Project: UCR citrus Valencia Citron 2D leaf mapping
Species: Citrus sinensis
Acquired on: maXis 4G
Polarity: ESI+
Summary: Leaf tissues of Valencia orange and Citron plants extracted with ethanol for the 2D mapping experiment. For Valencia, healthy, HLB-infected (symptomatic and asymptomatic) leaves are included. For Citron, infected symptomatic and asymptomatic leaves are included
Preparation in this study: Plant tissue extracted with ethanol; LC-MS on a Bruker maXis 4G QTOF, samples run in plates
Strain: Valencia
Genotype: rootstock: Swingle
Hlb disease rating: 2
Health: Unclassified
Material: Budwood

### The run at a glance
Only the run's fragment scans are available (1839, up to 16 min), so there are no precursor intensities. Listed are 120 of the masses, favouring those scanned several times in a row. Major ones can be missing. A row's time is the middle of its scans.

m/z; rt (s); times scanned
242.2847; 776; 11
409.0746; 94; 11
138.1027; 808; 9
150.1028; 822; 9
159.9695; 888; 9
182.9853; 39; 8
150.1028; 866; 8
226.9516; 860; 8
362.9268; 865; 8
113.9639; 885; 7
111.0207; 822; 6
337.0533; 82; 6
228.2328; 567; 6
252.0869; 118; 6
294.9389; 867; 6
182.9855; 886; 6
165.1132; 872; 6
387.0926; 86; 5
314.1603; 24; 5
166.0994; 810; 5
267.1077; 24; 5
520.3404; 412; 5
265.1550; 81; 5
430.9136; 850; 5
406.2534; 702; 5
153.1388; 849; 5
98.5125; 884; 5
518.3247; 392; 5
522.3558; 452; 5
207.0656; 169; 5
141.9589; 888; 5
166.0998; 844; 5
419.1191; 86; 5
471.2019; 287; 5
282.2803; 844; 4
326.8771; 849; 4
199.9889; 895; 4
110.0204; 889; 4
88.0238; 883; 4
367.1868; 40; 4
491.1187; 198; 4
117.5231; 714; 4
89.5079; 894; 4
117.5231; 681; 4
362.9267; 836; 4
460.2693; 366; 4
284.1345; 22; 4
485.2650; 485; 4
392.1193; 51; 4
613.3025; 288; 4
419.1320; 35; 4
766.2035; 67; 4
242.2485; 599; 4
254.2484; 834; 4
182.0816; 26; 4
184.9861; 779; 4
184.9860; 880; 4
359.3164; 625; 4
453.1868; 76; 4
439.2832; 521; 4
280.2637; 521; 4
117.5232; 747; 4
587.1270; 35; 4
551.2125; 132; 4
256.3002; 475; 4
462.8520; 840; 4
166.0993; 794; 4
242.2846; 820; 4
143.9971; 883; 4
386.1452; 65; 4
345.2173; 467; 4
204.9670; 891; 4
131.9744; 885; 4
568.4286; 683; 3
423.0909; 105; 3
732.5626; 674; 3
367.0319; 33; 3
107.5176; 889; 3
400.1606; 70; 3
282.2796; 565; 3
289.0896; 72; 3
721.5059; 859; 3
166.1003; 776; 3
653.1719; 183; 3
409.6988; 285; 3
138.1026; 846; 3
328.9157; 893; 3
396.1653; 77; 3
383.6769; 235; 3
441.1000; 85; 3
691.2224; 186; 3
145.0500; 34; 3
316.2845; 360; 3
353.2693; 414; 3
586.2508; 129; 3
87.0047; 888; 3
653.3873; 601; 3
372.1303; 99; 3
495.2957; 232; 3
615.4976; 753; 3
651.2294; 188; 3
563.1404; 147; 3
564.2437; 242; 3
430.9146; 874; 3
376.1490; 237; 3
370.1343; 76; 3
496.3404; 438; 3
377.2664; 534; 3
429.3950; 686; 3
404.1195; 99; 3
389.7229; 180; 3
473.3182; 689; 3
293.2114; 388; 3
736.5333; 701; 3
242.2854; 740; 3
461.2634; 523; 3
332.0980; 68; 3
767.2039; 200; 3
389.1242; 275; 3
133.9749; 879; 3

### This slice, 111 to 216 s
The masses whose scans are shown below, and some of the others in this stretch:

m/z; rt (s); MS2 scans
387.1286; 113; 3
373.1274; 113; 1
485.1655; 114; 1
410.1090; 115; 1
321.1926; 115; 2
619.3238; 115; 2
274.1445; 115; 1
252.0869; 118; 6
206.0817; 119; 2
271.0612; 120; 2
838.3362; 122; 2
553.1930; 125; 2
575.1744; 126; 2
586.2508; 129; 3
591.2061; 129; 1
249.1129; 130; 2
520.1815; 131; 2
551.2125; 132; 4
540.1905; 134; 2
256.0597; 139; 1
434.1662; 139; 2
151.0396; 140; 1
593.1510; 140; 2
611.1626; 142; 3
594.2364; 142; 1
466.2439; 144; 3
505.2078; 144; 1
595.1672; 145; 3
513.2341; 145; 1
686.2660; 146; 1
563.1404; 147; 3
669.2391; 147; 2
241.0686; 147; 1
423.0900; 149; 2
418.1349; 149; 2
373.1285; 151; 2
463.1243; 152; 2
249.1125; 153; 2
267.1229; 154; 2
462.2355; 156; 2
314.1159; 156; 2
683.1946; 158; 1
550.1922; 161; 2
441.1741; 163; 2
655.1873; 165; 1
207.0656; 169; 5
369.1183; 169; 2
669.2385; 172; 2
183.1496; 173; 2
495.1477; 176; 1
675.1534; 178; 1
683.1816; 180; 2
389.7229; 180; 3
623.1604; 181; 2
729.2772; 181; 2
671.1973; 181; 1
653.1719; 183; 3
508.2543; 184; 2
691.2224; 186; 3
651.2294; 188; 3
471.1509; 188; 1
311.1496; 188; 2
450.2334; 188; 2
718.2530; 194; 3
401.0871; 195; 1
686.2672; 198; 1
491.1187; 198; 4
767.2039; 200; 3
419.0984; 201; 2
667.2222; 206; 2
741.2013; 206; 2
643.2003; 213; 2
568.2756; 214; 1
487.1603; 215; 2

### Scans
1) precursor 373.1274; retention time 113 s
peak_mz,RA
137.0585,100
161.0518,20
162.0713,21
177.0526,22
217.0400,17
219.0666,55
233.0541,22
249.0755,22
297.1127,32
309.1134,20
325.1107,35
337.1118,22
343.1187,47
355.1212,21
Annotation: Unknown.

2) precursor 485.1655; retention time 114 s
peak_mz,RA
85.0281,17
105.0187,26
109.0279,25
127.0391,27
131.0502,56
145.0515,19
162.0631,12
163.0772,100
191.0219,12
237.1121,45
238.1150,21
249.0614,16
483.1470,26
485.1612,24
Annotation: Ion formula probably C22H29O12+.

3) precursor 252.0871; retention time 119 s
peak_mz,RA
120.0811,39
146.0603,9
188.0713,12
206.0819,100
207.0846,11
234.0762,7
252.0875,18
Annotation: Composition C12H14NO5+; not identified further. Estimated probability 1.00. Class: Carboxylic acids and derivatives.
Assigned peaks: 252.0875 C12H14NO5+ (precursor); 234.0762 C12H12NO4+ (loss of H2O); 206.0819 C11H12NO3+ (loss of CH2O2); 188.0713 C11H10NO2+ (loss of CH2O2 + H2O); 146.0603 C9H8NO+; 120.0811 C8H10N+

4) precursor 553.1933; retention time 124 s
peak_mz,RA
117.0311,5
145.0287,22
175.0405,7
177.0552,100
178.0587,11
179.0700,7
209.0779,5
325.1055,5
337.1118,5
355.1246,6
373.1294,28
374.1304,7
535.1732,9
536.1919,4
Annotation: C26H33O13+; most likely C26H32O13 as [M+H]+. No structure assigned. Estimated probability 0.91.
Assigned peaks: 373.1294 C20H21O7+; 355.1246 C13H23O11+; 179.0700 C10H11O3+; 177.0552 C10H9O3+; 145.0287 C9H5O2+

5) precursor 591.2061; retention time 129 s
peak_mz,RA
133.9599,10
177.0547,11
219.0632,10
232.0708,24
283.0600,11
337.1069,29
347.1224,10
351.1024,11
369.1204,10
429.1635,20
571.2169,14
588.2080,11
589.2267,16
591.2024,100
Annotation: Composition C27H36NaO13+; not identified further. Another ion of the same compound would help confirm this.

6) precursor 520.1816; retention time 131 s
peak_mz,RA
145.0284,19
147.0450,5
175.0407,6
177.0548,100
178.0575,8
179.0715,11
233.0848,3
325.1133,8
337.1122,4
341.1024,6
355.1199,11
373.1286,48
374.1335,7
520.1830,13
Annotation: C25H30NO11+; most likely C25H29NO11 as [M+H]+. No structure assigned. Estimated probability 0.96. Class: Carboxylic acids and derivatives.
Ranked candidates for C25H29NO11 [M+H]+: COc1cc(C(O)C(CO)Oc2ccc(C=CC(=O)NC(CCC(=O)O)C(=O)O)cc2OC)ccc1O (in silico) 21%; other 79%
Assigned peaks: 520.1830 C25H30NO11+ (precursor); 373.1286 C20H21O7+; 355.1199 C23H17NO3+•; 341.1024 C19H17O6+; 325.1133 C12H21O10+; 177.0548 C10H9O3+; 147.0450 C9H7O2+; 145.0284 C9H5O2+

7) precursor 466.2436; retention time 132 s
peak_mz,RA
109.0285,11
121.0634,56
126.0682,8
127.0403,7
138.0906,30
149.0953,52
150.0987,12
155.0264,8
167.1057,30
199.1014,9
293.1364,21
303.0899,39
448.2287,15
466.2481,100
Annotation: Fragments with one fitting formula: 109.0285 C6H5O2+.

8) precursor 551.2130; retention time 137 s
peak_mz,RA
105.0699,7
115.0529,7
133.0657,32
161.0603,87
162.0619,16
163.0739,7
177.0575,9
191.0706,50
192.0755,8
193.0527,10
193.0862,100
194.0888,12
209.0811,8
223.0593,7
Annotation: Composition C27H35O12+; not identified further. Estimated probability 1.00.
Assigned peaks: 209.0811 C11H13O4+; 193.0862 C11H13O3+; 191.0706 C11H11O3+; 161.0603 C10H9O2+; 133.0657 C9H9O+; 105.0699 C8H9+

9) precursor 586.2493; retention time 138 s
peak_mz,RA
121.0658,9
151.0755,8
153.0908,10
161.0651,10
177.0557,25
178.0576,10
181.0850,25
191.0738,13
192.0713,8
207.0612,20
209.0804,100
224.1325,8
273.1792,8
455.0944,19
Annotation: [M+NH4]+ of C27H36O13; a weak lead is Citrusin B, COc1cc(C(O)C(CO)Oc2c(OC)cc(C=CCO)cc2OC)ccc1OC1OC(CO)C(O)C(O)C1O or something close to it. This scan alone may not settle the call. Estimated probability 0.52.
Ranked candidates for C27H36O13 [M+NH4]+: Citrusin B, COc1cc(C(O)C(CO)Oc2c(OC)cc(C=CCO)cc2OC)ccc1OC1OC(CO)C(O)C(O)C1O 27%; Guaiacylglycerol beta-sinapyl ether 7-O-glucoside, COc1cc(C(OC2OC(CO)C(O)C(O)C2O)C(CO)Oc2c(OC)cc(C=CCO)cc2OC)ccc1O 10%; COc1cc(C(O)C(CO)Oc2c(OC)cc(C=CCOC3OC(CO)C(O)C(O)C3O)cc2OC)ccc1O 3%; other 60%
Assigned peaks: 209.0804 C11H13O4+; 191.0738 C14H9N+•; 177.0557 C10H9O3+; 153.0908 C9H13O2+; 151.0755 C9H11O2+; 121.0658 C8H9O+

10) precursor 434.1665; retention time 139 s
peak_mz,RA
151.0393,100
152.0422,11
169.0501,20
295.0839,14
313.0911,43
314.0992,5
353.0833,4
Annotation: C18H28NO11+; most likely C18H24O11 as [M+NH4]+. No structure assigned. Estimated probability 0.99. Class: Tannins.
Ranked candidates for C18H24O11 [M+NH4]+: COc1cc(C(=O)OCC2OC(OC(C)(C)C(=O)O)C(O)C(O)C2O)ccc1O (in silico) 21%; other 79%
Assigned peaks: 313.0911 C14H17O8+; 169.0501 C8H9O4+; 151.0393 C8H7O3+

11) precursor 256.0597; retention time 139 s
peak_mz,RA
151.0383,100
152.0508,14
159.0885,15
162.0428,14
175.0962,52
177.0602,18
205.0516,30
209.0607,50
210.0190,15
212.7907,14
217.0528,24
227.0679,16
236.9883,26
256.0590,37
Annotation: Tentatively Imidacloprid, O=[N+]([O-])N=C1NCCN1Cc1ccc(Cl)nc1 (C9H10ClN5O2, [M+H]+).

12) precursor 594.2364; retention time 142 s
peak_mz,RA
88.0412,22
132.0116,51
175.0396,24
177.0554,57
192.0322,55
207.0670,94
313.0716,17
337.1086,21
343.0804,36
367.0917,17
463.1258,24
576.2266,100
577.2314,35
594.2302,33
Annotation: Neutral losses: H2O to 576.2266.

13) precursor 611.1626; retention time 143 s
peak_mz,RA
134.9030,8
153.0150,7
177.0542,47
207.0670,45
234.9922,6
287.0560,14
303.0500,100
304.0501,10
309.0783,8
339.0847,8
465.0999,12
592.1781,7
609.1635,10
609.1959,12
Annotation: Composition C27H31O16+; not identified further. Estimated probability 0.94. Class: Flavonoids.
Assigned peaks: 303.0500 C15H11O7+; 287.0560 C15H11O6+; 177.0542 C10H9O3+

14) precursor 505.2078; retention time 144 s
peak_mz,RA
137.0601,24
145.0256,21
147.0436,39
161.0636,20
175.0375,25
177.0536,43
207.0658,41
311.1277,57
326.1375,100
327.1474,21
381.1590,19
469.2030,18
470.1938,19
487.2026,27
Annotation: Fragments with one fitting formula: 137.0601 C8H9O2+.

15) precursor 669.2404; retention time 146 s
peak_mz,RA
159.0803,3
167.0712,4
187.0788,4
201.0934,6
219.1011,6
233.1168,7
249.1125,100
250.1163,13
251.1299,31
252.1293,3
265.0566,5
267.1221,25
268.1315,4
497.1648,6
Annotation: C31H41O16+; most likely C31H40O16 as [M+H]+. No structure assigned. Estimated probability 0.97. Class: Lignan glycosides.
Ranked candidates for C31H40O16 [M+H]+: COc1cc(C2c3c(cc(OC)c(O)c3OC)CC(CO)C2COC2OC(COC(=O)CC(=O)O)C(O)C(O)C2O)cc(OC)c1O (in silico) 16%; COc1cc(C2c3c(cc(OC)c(O)c3OC)CC(COC3OC(COC(=O)CC(=O)O)C(O)C(O)C3O)C2CO)cc(OC)c1O (in silico) 4%; other 80%
Assigned peaks: 497.1648 C23H29O12+; 267.1221 C14H19O5+; 265.0566 C9H13O9+; 249.1125 C14H17O4+; 233.1168 C14H17O3+; 219.1011 C13H15O3+

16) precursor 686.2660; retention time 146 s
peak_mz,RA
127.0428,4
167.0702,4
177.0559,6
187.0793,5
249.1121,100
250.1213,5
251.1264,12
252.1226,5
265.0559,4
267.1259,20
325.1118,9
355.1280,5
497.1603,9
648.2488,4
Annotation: Elutes with scan 15, and the two masses fit one molecule, C31H40O16, as [M+H]+ there and [M+NH4]+ here. The ion is then C31H44NO16+.
Assigned peaks: 648.2488 C28H42NO16+ (loss of C3H2); 267.1259 C17H17NO2+•; 252.1226 C13H18NO4+; 249.1121 C14H17O4+; 167.0702 C9H11O3+

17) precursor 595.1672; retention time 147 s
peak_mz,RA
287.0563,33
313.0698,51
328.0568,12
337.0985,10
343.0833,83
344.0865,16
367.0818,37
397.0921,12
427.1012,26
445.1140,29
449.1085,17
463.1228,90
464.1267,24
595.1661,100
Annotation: Composition C27H31O15+; not identified further. Estimated probability 1.00.
Assigned peaks: 595.1661 C27H31O15+ (precursor); 463.1228 C22H23O11+; 449.1085 C21H21O11+; 445.1140 C22H21O10+; 397.0921 C21H17O8+; 367.0818 C20H15O7+; 337.0985 C9H21O13+; 287.0563 C15H11O6+

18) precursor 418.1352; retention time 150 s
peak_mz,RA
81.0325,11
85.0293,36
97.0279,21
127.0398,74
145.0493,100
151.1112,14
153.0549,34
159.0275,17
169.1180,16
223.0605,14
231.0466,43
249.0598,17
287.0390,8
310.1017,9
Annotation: C17H24NO11+; most likely C17H20O11 as [M+NH4]+. No structure assigned. Estimated probability 0.92.
Ranked candidates for C17H20O11 [M+NH4]+: COC(=O)c1ccccc1OC1OC(COC(=O)CC(=O)O)C(O)C(O)C1O (in silico) 11%; other 89%
Assigned peaks: 249.0598 C9H13O8+; 223.0605 C11H11O5+; 153.0549 C8H9O3+; 151.1112 C10H15O+; 145.0493 C6H9O4+; 127.0398 C6H7O3+; 97.0279 C5H5O2+; 85.0293 C4H5O2+

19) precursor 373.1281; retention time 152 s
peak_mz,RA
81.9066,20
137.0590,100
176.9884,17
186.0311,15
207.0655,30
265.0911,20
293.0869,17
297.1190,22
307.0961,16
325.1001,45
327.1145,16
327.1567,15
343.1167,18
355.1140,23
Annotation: Ion formula probably C20H21O7+. Some main peaks are unassigned, so the spectrum may be mixed.

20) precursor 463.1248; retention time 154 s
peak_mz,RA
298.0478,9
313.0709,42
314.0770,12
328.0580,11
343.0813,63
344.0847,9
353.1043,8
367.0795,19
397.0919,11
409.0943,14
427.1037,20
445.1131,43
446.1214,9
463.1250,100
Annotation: Composition C22H23O11+; not identified further. Estimated probability 1.00. Class: Flavonoids.
Assigned peaks: 463.1250 C22H23O11+ (precursor); 446.1214 C22H22O10+•; 445.1131 C22H21O10+ (loss of H2O); 427.1037 C22H19O9+ (loss of 2 H2O); 397.0919 C21H17O8+; 343.0813 C18H15O7+; 328.0580 C17H12O7+•; 313.0709 C17H13O6+; 298.0478 C16H10O6+•

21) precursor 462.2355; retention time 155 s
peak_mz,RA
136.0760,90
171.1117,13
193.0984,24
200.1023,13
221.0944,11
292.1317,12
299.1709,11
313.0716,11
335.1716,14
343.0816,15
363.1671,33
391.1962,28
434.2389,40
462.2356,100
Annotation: C22H32N5O6+; most likely C22H31N5O6 as [M+H]+. No structure assigned. Estimated probability 0.99. Class: Carboxylic acids and derivatives.
Assigned peaks: 462.2356 C22H32N5O6+ (precursor); 434.2389 C21H32N5O5+ (loss of CO); 363.1671 C17H23N4O5+ (loss of C5H9NO); 335.1716 C16H23N4O4+; 299.1709 C13H23N4O4+; 292.1317 C16H20O5+•; 221.0944 C14H11N3+•; 200.1023 C8H14N3O3+; 136.0760 C8H10NO+

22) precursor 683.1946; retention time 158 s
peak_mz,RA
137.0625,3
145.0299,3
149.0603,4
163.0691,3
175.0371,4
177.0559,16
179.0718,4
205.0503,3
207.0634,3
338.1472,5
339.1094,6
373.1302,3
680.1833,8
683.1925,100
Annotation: Composition C32H36NaO15+; not identified further. Another ion of the same compound would help confirm this.

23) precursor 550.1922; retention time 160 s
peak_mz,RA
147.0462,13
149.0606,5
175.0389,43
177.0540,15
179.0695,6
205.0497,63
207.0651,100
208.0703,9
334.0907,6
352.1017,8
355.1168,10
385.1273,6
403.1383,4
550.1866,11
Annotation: Composition C26H32NO12+; not identified further. Estimated probability 0.98.
Assigned peaks: 550.1866 C26H32NO12+ (precursor); 403.1383 C21H23O8+; 385.1273 C21H21O7+; 355.1168 C20H19O6+; 207.0651 C11H11O4+; 205.0497 C11H9O4+; 179.0695 C10H11O3+; 177.0540 C10H9O3+; 175.0389 C10H7O3+; 149.0606 C9H9O2+

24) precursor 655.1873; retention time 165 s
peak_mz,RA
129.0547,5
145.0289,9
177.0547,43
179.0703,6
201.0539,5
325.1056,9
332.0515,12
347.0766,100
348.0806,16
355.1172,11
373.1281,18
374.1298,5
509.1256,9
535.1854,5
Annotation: Composition C29H35O17+; not identified further. This scan alone may not settle the call. Estimated probability 0.98.
Assigned peaks: 373.1281 C20H21O7+; 355.1172 C20H19O6+; 347.0766 C17H15O8+; 201.0539 C12H9O3+; 179.0703 C10H11O3+; 177.0547 C10H9O3+; 145.0289 C9H5O2+; 129.0547 C6H9O3+

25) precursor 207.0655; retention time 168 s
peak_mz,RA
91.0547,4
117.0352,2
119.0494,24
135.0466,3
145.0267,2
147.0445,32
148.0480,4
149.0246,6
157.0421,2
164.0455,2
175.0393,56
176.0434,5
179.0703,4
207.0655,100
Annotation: Composition C11H11O4+; not identified further. Estimated probability 1.00. Class: Cinnamic acids and derivatives. May be an in-source fragment.
Assigned peaks: 207.0655 C11H11O4+ (precursor); 179.0703 C10H11O3+ (loss of CO); 175.0393 C10H7O3+ (loss of CH4O); 147.0445 C9H7O2+ (loss of C2H4O2); 119.0494 C8H7O+ (loss of C3H4O3); 91.0547 C7H7+

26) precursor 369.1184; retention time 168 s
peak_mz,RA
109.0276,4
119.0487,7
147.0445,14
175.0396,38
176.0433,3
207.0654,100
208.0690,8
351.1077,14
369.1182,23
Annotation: Composition C17H21O9+; not identified further. Estimated probability 1.00. Class: Cinnamic acids and derivatives.
Assigned peaks: 369.1182 C17H21O9+ (precursor); 351.1077 C17H19O8+ (loss of H2O); 207.0654 C11H11O4+; 175.0396 C10H7O3+; 147.0445 C9H7O2+; 119.0487 C8H7O+

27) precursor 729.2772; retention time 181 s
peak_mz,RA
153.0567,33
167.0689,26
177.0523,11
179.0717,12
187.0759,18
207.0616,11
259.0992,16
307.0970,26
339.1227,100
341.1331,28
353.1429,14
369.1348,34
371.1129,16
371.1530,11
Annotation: Ion formula probably C37H45O15+. Estimated probability 0.52.
Assigned peaks: 371.1129 C20H19O7+; 369.1348 C21H21O6+; 341.1331 C27H17+; 339.1227 C20H19O5+; 307.0970 C19H15O4+; 187.0759 C12H11O2+

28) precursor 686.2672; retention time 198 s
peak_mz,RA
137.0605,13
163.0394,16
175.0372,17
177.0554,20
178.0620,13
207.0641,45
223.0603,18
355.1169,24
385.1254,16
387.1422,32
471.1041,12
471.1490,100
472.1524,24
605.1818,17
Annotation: C31H44NO16+; most likely C31H40O16 as [M+NH4]+. No structure assigned. Another ion of the same compound would help confirm this. Estimated probability 0.73.
Assigned peaks: 471.1490 C21H27O12+; 355.1169 C20H19O6+; 223.0603 C11H11O5+; 178.0620 C10H10O3+•; 177.0554 C10H9O3+; 163.0394 C9H7O3+; 137.0605 C8H9O2+

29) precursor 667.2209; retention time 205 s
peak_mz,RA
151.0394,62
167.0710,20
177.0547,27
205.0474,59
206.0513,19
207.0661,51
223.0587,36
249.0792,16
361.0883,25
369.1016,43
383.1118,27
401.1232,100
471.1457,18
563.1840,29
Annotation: C31H39O16+; most likely C31H38O16 as [M+H]+. No structure assigned. Estimated probability 0.76.
Assigned peaks: 471.1457 C28H23O7+; 401.1232 C21H21O8+; 383.1118 C21H19O7+; 207.0661 C11H11O4+; 177.0547 C10H9O3+; 167.0710 C9H11O3+; 151.0394 C8H7O3+

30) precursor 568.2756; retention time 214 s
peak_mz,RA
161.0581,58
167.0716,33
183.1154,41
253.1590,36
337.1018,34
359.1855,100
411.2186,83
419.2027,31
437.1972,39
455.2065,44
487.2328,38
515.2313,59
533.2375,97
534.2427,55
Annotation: Neutral losses: H2O + NH3 to 533.2375.

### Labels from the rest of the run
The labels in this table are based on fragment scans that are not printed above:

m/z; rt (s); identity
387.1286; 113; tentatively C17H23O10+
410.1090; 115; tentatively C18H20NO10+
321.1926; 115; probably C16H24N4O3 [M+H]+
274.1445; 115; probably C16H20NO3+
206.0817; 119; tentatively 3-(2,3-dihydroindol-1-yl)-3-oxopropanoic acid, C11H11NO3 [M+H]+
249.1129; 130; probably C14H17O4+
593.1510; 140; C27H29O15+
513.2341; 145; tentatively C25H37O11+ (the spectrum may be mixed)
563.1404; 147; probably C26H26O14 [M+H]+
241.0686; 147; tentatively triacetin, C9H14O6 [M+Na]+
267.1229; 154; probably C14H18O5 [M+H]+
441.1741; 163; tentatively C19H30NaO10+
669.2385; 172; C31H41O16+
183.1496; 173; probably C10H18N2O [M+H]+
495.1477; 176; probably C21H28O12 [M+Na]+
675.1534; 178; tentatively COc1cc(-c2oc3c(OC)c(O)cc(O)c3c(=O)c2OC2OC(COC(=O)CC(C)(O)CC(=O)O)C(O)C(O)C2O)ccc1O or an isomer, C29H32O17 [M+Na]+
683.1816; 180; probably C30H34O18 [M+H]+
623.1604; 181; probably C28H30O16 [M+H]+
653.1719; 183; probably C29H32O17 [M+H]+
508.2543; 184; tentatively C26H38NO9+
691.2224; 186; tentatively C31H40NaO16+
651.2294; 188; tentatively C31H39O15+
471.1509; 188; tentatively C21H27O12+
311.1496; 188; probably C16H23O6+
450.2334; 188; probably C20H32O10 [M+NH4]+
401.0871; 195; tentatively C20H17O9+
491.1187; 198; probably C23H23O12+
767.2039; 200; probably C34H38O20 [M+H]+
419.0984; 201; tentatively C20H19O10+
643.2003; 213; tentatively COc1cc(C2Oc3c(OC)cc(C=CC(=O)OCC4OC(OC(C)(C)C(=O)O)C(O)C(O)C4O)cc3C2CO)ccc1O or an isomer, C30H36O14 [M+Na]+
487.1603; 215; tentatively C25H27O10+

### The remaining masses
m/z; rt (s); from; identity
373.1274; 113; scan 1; unknown
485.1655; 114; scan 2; tentatively C22H29O12+
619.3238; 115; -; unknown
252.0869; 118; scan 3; C12H14NO5+
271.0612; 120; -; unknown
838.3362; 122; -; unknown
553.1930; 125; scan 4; probably C26H32O13 [M+H]+
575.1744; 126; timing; probably [M+Na]+ of the molecule that gives 553.1930 (C26H32O13)
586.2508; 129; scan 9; tentatively Citrusin B or an isomer, C27H36O13 [M+NH4]+
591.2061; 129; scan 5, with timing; probably [M+Na]+ of the molecule that gives 586.2508 (tentatively Citrusin B or an isomer)
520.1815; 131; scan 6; probably C25H29NO11 [M+H]+
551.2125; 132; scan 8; C27H35O12+
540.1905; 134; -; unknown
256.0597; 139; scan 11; tentatively Imidacloprid, C9H10ClN5O2 [M+H]+
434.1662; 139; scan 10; probably C18H24O11 [M+NH4]+
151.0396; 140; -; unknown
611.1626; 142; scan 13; C27H31O16+
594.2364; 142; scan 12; unknown
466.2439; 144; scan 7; unknown
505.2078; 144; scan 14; unknown
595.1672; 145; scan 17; C27H31O15+
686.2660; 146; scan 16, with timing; probably [M+NH4]+ of the molecule that gives 669.2391 (C31H40O16)
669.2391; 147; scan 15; probably C31H40O16 [M+H]+
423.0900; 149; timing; probably [M+Na]+ of the molecule that gives 418.1349 (C17H20O11)
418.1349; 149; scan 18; probably C17H20O11 [M+NH4]+
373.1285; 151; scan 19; tentatively C20H21O7+ (the spectrum may be mixed)
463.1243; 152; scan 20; C22H23O11+
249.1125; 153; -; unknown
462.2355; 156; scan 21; probably C22H31N5O6 [M+H]+
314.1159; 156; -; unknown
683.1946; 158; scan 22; probably C32H36NaO15+
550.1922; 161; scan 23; C26H32NO12+
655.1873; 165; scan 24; probably C29H35O17+
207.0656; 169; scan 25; C11H11O4+
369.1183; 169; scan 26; C17H21O9+
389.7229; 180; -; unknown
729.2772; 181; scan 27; tentatively C37H45O15+
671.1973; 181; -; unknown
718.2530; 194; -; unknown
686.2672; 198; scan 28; probably C31H40O16 [M+NH4]+
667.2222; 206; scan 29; probably C31H38O16 [M+H]+
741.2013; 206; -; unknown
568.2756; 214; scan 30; unknown

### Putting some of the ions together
- At 125 s, 2 masses probably come from one molecule, C26H32O13: 553.1930 [M+H]+ and 575.1744 [M+Na]+.
- At 129 s, 2 masses probably come from one molecule, tentatively Citrusin B or an isomer (C27H36O13): 586.2508 [M+NH4]+ and 591.2061 [M+Na]+.
- At 147 s, 2 masses probably come from one molecule, C31H40O16: 669.2391 [M+H]+ and 686.2660 [M+NH4]+.
- At 149 s, 2 masses probably come from one molecule, C17H20O11: 418.1349 [M+NH4]+ and 423.0900 [M+Na]+.